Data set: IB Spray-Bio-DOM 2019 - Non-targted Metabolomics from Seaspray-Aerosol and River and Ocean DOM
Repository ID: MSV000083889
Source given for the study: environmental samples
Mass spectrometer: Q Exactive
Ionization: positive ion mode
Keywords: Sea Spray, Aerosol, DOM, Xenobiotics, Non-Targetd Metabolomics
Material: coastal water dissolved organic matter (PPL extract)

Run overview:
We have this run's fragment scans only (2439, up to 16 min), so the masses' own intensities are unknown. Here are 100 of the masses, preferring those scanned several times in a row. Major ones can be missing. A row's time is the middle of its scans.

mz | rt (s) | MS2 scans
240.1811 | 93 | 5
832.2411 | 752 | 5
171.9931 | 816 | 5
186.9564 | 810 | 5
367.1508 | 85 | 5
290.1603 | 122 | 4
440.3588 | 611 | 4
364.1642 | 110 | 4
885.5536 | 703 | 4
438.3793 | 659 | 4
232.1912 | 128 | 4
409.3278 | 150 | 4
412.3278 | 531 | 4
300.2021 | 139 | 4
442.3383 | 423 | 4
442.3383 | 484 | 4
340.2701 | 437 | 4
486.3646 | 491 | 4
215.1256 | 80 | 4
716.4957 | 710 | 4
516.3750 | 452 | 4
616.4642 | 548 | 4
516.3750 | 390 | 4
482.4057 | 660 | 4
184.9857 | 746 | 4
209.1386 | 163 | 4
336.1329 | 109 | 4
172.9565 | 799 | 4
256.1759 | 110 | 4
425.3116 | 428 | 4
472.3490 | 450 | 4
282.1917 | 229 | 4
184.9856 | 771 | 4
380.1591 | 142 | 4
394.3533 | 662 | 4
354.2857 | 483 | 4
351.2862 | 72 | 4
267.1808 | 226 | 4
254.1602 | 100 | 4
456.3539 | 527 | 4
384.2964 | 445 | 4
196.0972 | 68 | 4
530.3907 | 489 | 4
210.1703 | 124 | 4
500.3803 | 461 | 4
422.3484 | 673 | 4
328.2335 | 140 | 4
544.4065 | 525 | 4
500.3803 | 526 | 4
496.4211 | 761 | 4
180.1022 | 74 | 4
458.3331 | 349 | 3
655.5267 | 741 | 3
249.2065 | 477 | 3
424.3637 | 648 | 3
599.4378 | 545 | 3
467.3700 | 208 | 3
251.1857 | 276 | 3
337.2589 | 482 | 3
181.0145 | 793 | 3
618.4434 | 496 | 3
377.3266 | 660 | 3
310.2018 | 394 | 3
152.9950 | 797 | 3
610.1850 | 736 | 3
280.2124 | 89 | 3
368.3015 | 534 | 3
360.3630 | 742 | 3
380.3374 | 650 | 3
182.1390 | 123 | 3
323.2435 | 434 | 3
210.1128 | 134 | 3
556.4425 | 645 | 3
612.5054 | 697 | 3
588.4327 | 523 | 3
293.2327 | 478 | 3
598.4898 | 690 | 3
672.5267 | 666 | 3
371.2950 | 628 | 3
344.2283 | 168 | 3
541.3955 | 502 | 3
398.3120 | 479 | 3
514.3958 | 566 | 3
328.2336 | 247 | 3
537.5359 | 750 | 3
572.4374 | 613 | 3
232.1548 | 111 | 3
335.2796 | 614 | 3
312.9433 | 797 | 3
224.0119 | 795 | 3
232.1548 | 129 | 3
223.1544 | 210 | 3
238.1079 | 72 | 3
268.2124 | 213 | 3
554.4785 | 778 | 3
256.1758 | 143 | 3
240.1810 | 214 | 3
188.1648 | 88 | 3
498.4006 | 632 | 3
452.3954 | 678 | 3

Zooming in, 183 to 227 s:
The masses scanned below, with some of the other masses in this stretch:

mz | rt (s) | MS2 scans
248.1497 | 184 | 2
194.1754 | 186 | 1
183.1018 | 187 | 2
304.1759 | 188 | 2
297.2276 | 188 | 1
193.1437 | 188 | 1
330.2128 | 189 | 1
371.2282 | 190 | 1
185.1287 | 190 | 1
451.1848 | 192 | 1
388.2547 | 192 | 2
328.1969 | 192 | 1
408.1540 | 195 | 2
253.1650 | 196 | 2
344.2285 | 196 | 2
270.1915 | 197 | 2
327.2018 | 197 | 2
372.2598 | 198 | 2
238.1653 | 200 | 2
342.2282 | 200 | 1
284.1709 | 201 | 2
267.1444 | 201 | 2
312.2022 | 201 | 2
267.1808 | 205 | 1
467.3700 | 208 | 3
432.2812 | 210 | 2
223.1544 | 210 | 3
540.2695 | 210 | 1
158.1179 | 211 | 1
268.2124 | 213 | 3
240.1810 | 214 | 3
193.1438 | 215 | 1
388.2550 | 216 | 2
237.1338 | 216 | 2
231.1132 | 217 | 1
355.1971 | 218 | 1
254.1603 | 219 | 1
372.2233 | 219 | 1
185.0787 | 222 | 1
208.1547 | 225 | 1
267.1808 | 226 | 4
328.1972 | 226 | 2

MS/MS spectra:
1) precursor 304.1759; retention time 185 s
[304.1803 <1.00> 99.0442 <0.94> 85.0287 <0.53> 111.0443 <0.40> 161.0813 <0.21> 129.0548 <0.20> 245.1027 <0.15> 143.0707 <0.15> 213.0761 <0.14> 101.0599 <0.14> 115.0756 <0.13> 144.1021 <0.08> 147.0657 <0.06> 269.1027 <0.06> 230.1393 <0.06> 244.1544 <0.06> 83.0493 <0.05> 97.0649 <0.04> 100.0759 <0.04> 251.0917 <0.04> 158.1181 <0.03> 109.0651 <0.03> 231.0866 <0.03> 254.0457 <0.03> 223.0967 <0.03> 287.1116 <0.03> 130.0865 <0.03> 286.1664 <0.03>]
acylcarnitine; CAR 7:1;O2; C14H25NO6; [M+H]+. The places of the oxygens and of any double bond are not determined.
Peak assignments: 245.1027 = C11H17O6+ (loss of C3H9N); 244.1544 = C12H22NO4+ (loss of C2H4O2); 230.1393 = C11H20NO4+ (loss of C3H6O2); 161.0813 = C7H13O4+; 147.0657 = C6H11O4+; 144.1021 = C7H14NO2+; 143.0707 = C7H11O3+; 129.0548 = C6H9O3+; 115.0756 = C6H11O2+; 111.0443 = C6H7O2+; 101.0599 = C5H9O2+; 99.0442 = C5H7O2+; 97.0649 = C6H9O+; 85.0287 = C4H5O2+; 83.0493 = C5H7O+

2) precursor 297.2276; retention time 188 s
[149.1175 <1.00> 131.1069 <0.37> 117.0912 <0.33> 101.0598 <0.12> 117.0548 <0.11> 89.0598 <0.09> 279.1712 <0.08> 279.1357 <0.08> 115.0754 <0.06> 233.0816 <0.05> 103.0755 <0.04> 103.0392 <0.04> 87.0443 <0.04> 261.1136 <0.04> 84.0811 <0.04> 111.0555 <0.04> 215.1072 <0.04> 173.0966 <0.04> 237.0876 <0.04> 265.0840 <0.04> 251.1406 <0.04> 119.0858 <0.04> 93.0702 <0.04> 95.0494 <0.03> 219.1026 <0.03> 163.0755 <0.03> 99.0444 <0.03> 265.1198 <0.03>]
Ion formula C14H33O6+; adduct and structure open.
Peak assignments: 149.1175 = C7H17O3+; 131.1069 = C7H15O2+; 117.0912 = C6H13O2+; 117.0548 = C5H9O3+; 115.0754 = C6H11O2+; 103.0755 = C5H11O2+; 103.0392 = C4H7O3+; 101.0598 = C5H9O2+; 89.0598 = C4H9O2+; 87.0443 = C4H7O2+

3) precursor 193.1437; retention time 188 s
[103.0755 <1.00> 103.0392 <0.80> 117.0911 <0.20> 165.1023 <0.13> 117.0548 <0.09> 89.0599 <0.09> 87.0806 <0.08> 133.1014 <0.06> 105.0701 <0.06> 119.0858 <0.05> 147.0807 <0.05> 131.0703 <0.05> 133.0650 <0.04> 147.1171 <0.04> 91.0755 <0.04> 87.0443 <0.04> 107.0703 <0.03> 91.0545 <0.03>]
Ion C9H21O4+, likely [M+H]+ of C9H20O4; structure open.
Peak assignments: 131.0703 = C6H11O3+; 117.0911 = C6H13O2+ (loss of C3H8O2); 105.0701 = C8H9+; 103.0755 = C5H11O2+ (loss of C4H10O2); 103.0392 = C4H7O3+; 91.0755 = C4H11O2+; 89.0599 = C4H9O2+; 87.0806 = C5H11O+; 87.0443 = C4H7O2+

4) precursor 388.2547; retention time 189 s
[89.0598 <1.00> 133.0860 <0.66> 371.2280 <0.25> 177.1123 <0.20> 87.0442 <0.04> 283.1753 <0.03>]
Tentatively Octaethylene glycol, OCCOCCOCCOCCOCCOCCOCCOCCO (C16H34O9, [M+NH4]+).
Structure candidates for C16H34O9 [M+NH4]+, most likely first: Octaethylene glycol, OCCOCCOCCOCCOCCOCCOCCOCCO (60%); something else (40%)
Peak assignments: 371.2280 = C16H35O9+ (loss of NH3); 177.1123 = C8H17O4+; 133.0860 = C6H13O3+; 89.0598 = C4H9O2+; 87.0442 = C4H7O2+

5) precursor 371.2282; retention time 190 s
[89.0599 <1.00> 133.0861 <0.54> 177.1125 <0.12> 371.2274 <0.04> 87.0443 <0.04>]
Appears at about the same time as scan 4, and together they fit one molecule, C16H34O9, as [M+NH4]+ there and [M+H]+ here. That would make the ion C16H35O9+.
Peak assignments: 371.2274 = C16H35O9+ precursor; 177.1125 = C8H17O4+; 133.0861 = C6H13O3+; 89.0599 = C4H9O2+; 87.0443 = C4H7O2+

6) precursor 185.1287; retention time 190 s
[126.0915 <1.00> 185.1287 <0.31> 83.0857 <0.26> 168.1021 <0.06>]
Ion formula C9H17N2O2+; adduct and structure open.
Peak assignments: 185.1287 = C9H17N2O2+ precursor; 168.1021 = C9H14NO2+ (loss of NH3); 126.0915 = C7H12NO+ (loss of C2H5NO); 83.0857 = C6H11+

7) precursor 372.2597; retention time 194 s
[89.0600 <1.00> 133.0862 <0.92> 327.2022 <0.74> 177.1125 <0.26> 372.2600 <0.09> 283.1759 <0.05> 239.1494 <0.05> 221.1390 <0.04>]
Ion C16H38NO8+, likely [M+NH4]+ of C16H34O8; structure open.
Structure candidates for C16H34O8 [M+NH4]+, most likely first: CCOCCOCCOCCOCCOCCOCCOCCO (20%); something else (80%)
Peak assignments: 372.2600 = C16H38NO8+ precursor; 327.2022 = C14H31O8+ (loss of C2H7N); 283.1759 = C12H27O7+ (loss of C4H11NO); 239.1494 = C10H23O6+; 177.1125 = C8H17O4+; 133.0862 = C6H13O3+; 89.0600 = C4H9O2+

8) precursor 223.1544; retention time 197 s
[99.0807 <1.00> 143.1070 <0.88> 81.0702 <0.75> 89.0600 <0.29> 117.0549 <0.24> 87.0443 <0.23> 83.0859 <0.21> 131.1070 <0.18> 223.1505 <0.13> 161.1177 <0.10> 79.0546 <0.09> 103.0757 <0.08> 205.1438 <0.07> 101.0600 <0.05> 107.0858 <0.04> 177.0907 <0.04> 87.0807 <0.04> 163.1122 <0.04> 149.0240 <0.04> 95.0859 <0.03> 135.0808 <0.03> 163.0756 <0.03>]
Ion C10H23O5+, likely [M+H]+ of C10H22O5; structure open.
Peak assignments: 205.1438 = C10H21O4+ (loss of H2O); 161.1177 = C8H17O3+ (loss of C2H6O2); 143.1070 = C8H15O2+; 131.1070 = C7H15O2+ (loss of C3H8O3); 117.0549 = C5H9O3+; 107.0858 = C8H11+; 103.0757 = C5H11O2+; 101.0600 = C5H9O2+; 99.0807 = C6H11O+; 89.0600 = C4H9O2+; 87.0443 = C4H7O2+; 83.0859 = C6H11+; 81.0702 = C6H9+; 79.0546 = C6H7+

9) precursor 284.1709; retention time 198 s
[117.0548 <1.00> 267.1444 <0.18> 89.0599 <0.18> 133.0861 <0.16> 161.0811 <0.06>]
Tentatively COC(=O)COCCOCCOCCOCCO (C11H22O7, [M+NH4]+).
Structure candidates for C11H22O7 [M+NH4]+, most likely first: COC(=O)COCCOCCOCCOCCO (69%); something else (31%)
Peak assignments: 267.1444 = C11H23O7+ (loss of NH3); 133.0861 = C6H13O3+; 117.0548 = C5H9O3+; 89.0599 = C4H9O2+

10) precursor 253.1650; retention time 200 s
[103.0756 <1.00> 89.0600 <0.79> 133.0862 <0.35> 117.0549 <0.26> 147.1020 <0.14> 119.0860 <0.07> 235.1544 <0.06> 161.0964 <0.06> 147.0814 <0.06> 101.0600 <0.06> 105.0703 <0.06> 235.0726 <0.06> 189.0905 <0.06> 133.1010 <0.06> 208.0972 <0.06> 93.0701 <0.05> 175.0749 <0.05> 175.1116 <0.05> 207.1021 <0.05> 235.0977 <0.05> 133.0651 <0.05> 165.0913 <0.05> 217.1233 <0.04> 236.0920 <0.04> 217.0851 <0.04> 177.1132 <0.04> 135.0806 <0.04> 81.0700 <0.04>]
Ion formula C11H25O6+; adduct and structure open.
Peak assignments: 235.1544 = C11H23O5+ (loss of H2O); 177.1132 = C8H17O4+ (loss of C3H8O2); 165.0913 = C10H13O2+; 147.1020 = C7H15O3+; 135.0806 = C9H11O+; 133.1010 = C10H13+; 133.0862 = C6H13O3+; 133.0651 = C9H9O+; 119.0860 = C9H11+; 117.0549 = C5H9O3+; 105.0703 = C8H9+; 103.0756 = C5H11O2+; 101.0600 = C5H9O2+; 93.0701 = C7H9+; 89.0600 = C4H9O2+

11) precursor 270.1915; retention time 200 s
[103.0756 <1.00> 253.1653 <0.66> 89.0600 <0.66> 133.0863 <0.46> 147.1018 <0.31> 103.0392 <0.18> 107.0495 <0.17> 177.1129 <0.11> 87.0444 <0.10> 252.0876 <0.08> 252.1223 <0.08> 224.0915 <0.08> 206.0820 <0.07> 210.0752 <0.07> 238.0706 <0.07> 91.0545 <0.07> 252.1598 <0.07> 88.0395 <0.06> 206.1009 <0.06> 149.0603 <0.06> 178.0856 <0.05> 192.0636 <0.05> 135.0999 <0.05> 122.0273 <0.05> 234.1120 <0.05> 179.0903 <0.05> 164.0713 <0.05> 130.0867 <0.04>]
C11H24O6, seen as [M+NH4]+; assigned to 2,5,8,11,14-Pentaoxahexadecan-16-ol, COCCOCCOCCOCCOCCO.
Structure candidates for C11H24O6 [M+NH4]+, most likely first: 2,5,8,11,14-Pentaoxahexadecan-16-ol, COCCOCCOCCOCCOCCO (90%); something else (10%)
Peak assignments: 253.1653 = C11H25O6+ (loss of NH3); 177.1129 = C8H17O4+; 147.1018 = C7H15O3+; 133.0863 = C6H13O3+; 107.0495 = C7H7O+; 103.0756 = C5H11O2+; 103.0392 = C4H7O3+; 91.0545 = C7H7+; 89.0600 = C4H9O2+; 87.0444 = C4H7O2+

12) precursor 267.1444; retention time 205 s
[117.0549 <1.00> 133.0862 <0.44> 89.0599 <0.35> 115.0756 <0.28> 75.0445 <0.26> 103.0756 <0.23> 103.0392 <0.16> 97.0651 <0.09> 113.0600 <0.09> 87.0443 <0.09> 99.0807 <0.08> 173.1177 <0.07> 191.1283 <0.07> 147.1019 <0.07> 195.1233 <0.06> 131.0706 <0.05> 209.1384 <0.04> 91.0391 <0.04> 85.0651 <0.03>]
Elutes with scan 9, and the two masses fit one molecule, C11H22O7, as [M+NH4]+ there and [M+H]+ here. That would make the ion C11H23O7+.
Peak assignments: 195.1233 = C8H19O5+ (loss of C3H4O2); 191.1283 = C9H19O4+ (loss of C2H4O3); 173.1177 = C9H17O3+ (loss of C2H6O4); 147.1019 = C7H15O3+; 133.0862 = C6H13O3+; 131.0706 = C6H11O3+; 117.0549 = C5H9O3+; 115.0756 = C6H11O2+; 113.0600 = C6H9O2+; 103.0756 = C5H11O2+; 103.0392 = C4H7O3+; 99.0807 = C6H11O+; 97.0651 = C6H9O+; 89.0599 = C4H9O2+; 87.0443 = C4H7O2+; 75.0445 = C3H7O2+

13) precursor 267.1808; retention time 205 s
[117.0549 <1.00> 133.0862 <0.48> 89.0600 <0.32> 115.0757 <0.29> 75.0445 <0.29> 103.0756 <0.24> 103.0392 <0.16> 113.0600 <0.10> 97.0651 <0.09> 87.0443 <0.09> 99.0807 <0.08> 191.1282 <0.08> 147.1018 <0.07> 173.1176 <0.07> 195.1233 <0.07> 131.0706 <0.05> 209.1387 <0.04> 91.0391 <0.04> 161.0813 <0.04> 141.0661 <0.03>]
Ion formula C12H27O6+; adduct and structure open.
Peak assignments: 209.1387 = C9H21O5+ (loss of C3H6O); 195.1233 = C8H19O5+ (loss of C4H8O); 191.1282 = C9H19O4+ (loss of C3H8O2); 173.1176 = C9H17O3+; 147.1018 = C7H15O3+; 133.0862 = C6H13O3+; 131.0706 = C6H11O3+; 117.0549 = C5H9O3+; 115.0757 = C6H11O2+; 113.0600 = C6H9O2+; 103.0756 = C5H11O2+; 103.0392 = C4H7O3+; 99.0807 = C6H11O+; 97.0651 = C6H9O+; 89.0600 = C4H9O2+; 87.0443 = C4H7O2+; 75.0445 = C3H7O2+

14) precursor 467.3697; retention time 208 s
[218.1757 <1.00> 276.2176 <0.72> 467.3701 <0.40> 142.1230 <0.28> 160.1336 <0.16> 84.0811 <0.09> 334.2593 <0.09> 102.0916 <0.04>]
Best ion formula, uncertain: C23H51N2O7+.
Peak assignments: 467.3701 = C23H51N2O7+ precursor; 334.2593 = C17H36NO5+; 276.2176 = C14H30NO4+; 218.1757 = C11H24NO3+; 160.1336 = C8H18NO2+; 142.1230 = C8H16NO+; 84.0811 = C5H10N+

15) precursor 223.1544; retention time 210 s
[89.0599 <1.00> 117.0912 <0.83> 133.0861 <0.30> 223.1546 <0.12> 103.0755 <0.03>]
Ion formula C10H23O5+; adduct and structure open. Class: Organooxygen compounds.
Peak assignments: 223.1546 = C10H23O5+ precursor; 133.0861 = C6H13O3+ (loss of C4H10O2); 117.0912 = C6H13O2+; 89.0599 = C4H9O2+

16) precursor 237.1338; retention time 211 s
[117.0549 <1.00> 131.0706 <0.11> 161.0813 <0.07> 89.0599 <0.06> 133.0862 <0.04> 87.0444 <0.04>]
Ion C10H21O6+, likely [M+H]+ of C10H20O6; structure open.
Peak assignments: 161.0813 = C7H13O4+ (loss of C3H8O2); 131.0706 = C6H11O3+; 117.0549 = C5H9O3+; 89.0599 = C4H9O2+

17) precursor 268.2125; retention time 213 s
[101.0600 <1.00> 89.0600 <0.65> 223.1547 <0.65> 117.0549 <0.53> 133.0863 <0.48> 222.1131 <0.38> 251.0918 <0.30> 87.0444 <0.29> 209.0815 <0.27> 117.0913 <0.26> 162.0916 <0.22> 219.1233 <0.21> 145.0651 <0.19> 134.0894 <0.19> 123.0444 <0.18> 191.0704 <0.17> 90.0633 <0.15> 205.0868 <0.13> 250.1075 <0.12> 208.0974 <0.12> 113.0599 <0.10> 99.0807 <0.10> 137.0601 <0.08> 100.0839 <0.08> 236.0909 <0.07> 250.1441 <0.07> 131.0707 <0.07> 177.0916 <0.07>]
Ion C12H30NO5+, likely [M+NH4]+ of C12H26O5; structure open.
Peak assignments: 223.1547 = C10H23O5+ (loss of C2H7N); 133.0863 = C6H13O3+; 131.0707 = C6H11O3+; 117.0913 = C6H13O2+; 117.0549 = C5H9O3+; 113.0599 = C6H9O2+; 101.0600 = C5H9O2+; 99.0807 = C6H11O+; 89.0600 = C4H9O2+; 87.0444 = C4H7O2+

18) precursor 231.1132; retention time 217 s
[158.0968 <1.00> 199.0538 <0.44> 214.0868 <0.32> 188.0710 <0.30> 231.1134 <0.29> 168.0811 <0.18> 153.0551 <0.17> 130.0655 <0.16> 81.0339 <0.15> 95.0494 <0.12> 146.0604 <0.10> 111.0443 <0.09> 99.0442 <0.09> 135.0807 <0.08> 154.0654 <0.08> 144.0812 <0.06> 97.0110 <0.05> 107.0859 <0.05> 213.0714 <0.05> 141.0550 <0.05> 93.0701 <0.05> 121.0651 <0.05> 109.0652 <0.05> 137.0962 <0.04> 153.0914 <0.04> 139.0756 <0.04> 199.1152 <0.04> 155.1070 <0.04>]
Likely Tetrahydroharman-3-carboxylic acid, CC1NC(C(=O)O)Cc2c1[nH]c1ccccc21 (C13H14N2O2, [M+H]+).
Structure candidates for C13H14N2O2 [M+H]+, most likely first: Tetrahydroharman-3-carboxylic acid, CC1NC(C(=O)O)Cc2c1[nH]c1ccccc21 (83%); 2-(ethenylamino)-3-(1H-indol-3-yl)propanoic acid, C=CNC(Cc1c[nH]c2ccccc12)C(=O)O (4%); something else (13%)
Peak assignments: 231.1134 = C13H15N2O2+ precursor; 214.0868 = C13H12NO2+ (loss of NH3); 188.0710 = C11H10NO2+ (loss of C2H5N); 168.0811 = C12H10N+ (loss of CH5NO2); 158.0968 = C11H12N+ (loss of C2H3NO2); 154.0654 = C11H8N+ (loss of C2H7NO2); 153.0914 = C9H13O2+ (loss of C4H2N2); 146.0604 = C9H8NO+ (loss of C4H7NO); 144.0812 = C10H10N+ (loss of C3H5NO2); 139.0756 = C8H11O2+ (loss of C5H4N2); 137.0962 = C9H13O+ (loss of C4H2N2O); 135.0807 = C9H11O+ (loss of C4H4N2O); 130.0655 = C9H8N+ indolylmethyl (quinolinium); 121.0651 = C8H9O+; 111.0443 = C6H7O2+; 109.0652 = C7H9O+; 107.0859 = C8H11+; 99.0442 = C5H7O2+; 95.0494 = C6H7O+; 93.0701 = C7H9+; 81.0339 = C5H5O+

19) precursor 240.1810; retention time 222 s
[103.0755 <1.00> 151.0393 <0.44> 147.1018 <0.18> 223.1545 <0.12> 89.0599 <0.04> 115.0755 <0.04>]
This mass peaks at the same time as that of scan 8, and the two masses fit one molecule, C10H22O5, as [M+H]+ there and [M+NH4]+ here. C10H22O5, seen as [M+NH4]+; assigned to Tetraglyme, COCCOCCOCCOCCOC.
Structure candidates for C10H22O5 [M+NH4]+, most likely first: Tetraglyme, COCCOCCOCCOCCOC (94%); something else (6%)
Peak assignments: 223.1545 = C10H23O5+ (loss of NH3); 147.1018 = C7H15O3+; 103.0755 = C5H11O2+

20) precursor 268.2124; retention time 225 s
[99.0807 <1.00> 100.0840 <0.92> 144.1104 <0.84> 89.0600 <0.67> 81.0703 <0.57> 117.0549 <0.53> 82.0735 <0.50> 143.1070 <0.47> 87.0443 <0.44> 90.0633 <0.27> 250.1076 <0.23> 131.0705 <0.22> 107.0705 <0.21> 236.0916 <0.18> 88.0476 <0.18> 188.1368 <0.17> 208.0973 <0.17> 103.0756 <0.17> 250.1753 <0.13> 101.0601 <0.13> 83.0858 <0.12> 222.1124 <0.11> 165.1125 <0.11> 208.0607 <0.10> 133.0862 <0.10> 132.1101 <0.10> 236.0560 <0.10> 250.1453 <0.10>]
Ion C12H30NO5+, likely [M+NH4]+ of C12H26O5; structure open.
Peak assignments: 165.1125 = C7H17O4+; 143.1070 = C8H15O2+; 133.0862 = C6H13O3+; 131.0705 = C6H11O3+; 117.0549 = C5H9O3+; 107.0705 = C4H11O3+; 103.0756 = C5H11O2+; 101.0601 = C5H9O2+; 99.0807 = C6H11O+; 89.0600 = C4H9O2+; 87.0443 = C4H7O2+; 83.0858 = C6H11+; 81.0703 = C6H9+

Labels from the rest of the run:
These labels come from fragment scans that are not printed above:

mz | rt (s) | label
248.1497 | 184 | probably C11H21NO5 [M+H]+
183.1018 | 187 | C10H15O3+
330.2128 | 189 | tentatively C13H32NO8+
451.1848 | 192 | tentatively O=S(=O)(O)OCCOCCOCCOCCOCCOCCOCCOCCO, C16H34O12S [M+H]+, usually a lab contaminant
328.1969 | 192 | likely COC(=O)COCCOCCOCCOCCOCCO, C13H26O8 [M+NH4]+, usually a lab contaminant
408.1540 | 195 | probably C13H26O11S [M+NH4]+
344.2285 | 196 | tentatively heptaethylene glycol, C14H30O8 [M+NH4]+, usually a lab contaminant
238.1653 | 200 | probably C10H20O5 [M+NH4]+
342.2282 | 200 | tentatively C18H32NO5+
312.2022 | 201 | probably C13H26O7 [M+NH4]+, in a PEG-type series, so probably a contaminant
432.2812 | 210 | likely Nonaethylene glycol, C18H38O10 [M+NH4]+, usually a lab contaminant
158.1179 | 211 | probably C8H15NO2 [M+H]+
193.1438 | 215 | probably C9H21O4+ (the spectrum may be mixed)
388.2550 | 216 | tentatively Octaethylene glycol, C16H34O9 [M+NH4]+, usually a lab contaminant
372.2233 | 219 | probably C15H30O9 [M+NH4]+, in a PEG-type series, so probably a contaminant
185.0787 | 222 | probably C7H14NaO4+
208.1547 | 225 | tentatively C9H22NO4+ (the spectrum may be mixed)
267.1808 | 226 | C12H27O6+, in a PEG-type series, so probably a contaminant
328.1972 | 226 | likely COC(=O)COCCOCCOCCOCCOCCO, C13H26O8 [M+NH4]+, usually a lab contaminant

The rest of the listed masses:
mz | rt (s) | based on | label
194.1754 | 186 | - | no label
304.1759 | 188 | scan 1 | CAR 7:1;O2, C14H25NO6 [M+H]+
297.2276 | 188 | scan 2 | C14H33O6+
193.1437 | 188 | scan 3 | probably C9H20O4 [M+H]+
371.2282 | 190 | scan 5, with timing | probably [M+H]+ of the molecule that gives 388.2547 (tentatively Octaethylene glycol), usually a lab contaminant
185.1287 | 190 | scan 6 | C9H17N2O2+
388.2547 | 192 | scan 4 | tentatively Octaethylene glycol, C16H34O9 [M+NH4]+, usually a lab contaminant
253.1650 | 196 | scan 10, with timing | probably [M+H]+ of the molecule that gives 270.1915 (2,5,8,11,14-Pentaoxahexadecan-16-ol), usually a lab contaminant
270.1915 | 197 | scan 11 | 2,5,8,11,14-Pentaoxahexadecan-16-ol, C11H24O6 [M+NH4]+, usually a lab contaminant
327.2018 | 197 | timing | probably [M+H]+ of the molecule that gives 344.2285 (tentatively heptaethylene glycol), usually a lab contaminant
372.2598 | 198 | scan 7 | probably C16H34O8 [M+NH4]+, in a PEG-type series, so probably a contaminant
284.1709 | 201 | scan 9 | tentatively COC(=O)COCCOCCOCCOCCO, C11H22O7 [M+NH4]+, usually a lab contaminant
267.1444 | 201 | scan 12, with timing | probably [M+H]+ of the molecule that gives 284.1709 (tentatively COC(=O)COCCOCCOCCOCCO), usually a lab contaminant
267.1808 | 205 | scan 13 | C12H27O6+, in a PEG-type series, so probably a contaminant
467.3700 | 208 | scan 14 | tentatively C23H51N2O7+
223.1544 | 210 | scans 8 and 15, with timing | probably [M+H]+ of the molecule that gives 240.1810 (Tetraglyme), usually a lab contaminant
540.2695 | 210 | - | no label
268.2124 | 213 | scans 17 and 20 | probably C12H26O5 [M+NH4]+
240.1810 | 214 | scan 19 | Tetraglyme, C10H22O5 [M+NH4]+, usually a lab contaminant
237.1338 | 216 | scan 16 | probably C10H20O6 [M+H]+
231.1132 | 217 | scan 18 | likely Tetrahydroharman-3-carboxylic acid, C13H14N2O2 [M+H]+
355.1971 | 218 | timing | probably [M+H]+ of the molecule that gives 372.2233 (C15H30O9), in a PEG-type series, so probably a contaminant
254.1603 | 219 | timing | probably [M+NH4]+ of the molecule that gives 237.1338 (C10H20O6)

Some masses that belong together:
- At 192 s, 2 masses probably come from one molecule, tentatively Octaethylene glycol (C16H34O9), usually a lab contaminant: 388.2547 [M+NH4]+ and 371.2282 [M+H]+.
- At 196 s, 2 masses probably come from one molecule, tentatively heptaethylene glycol (C14H30O8), usually a lab contaminant: 344.2285 [M+NH4]+ and 327.2018 [M+H]+.
- At 197 s, 2 masses probably come from one molecule, 2,5,8,11,14-Pentaoxahexadecan-16-ol (C11H24O6), usually a lab contaminant: 270.1915 [M+NH4]+ and 253.1650 [M+H]+.
- At 201 s, 2 masses probably come from one molecule, tentatively COC(=O)COCCOCCOCCOCCO (C11H22O7), usually a lab contaminant: 284.1709 [M+NH4]+ and 267.1444 [M+H]+.
- At 214 s, 2 masses probably come from one molecule, Tetraglyme (C10H22O5), usually a lab contaminant: 240.1810 [M+NH4]+ and 223.1544 [M+H]+.
- At 216 s, 2 masses probably come from one molecule, C10H20O6: 237.1338 [M+H]+ and 254.1603 [M+NH4]+.
- At 219 s, 2 masses probably come from one molecule, C15H30O9, in a PEG-type series, so probably a contaminant: 372.2233 [M+NH4]+ and 355.1971 [M+H]+.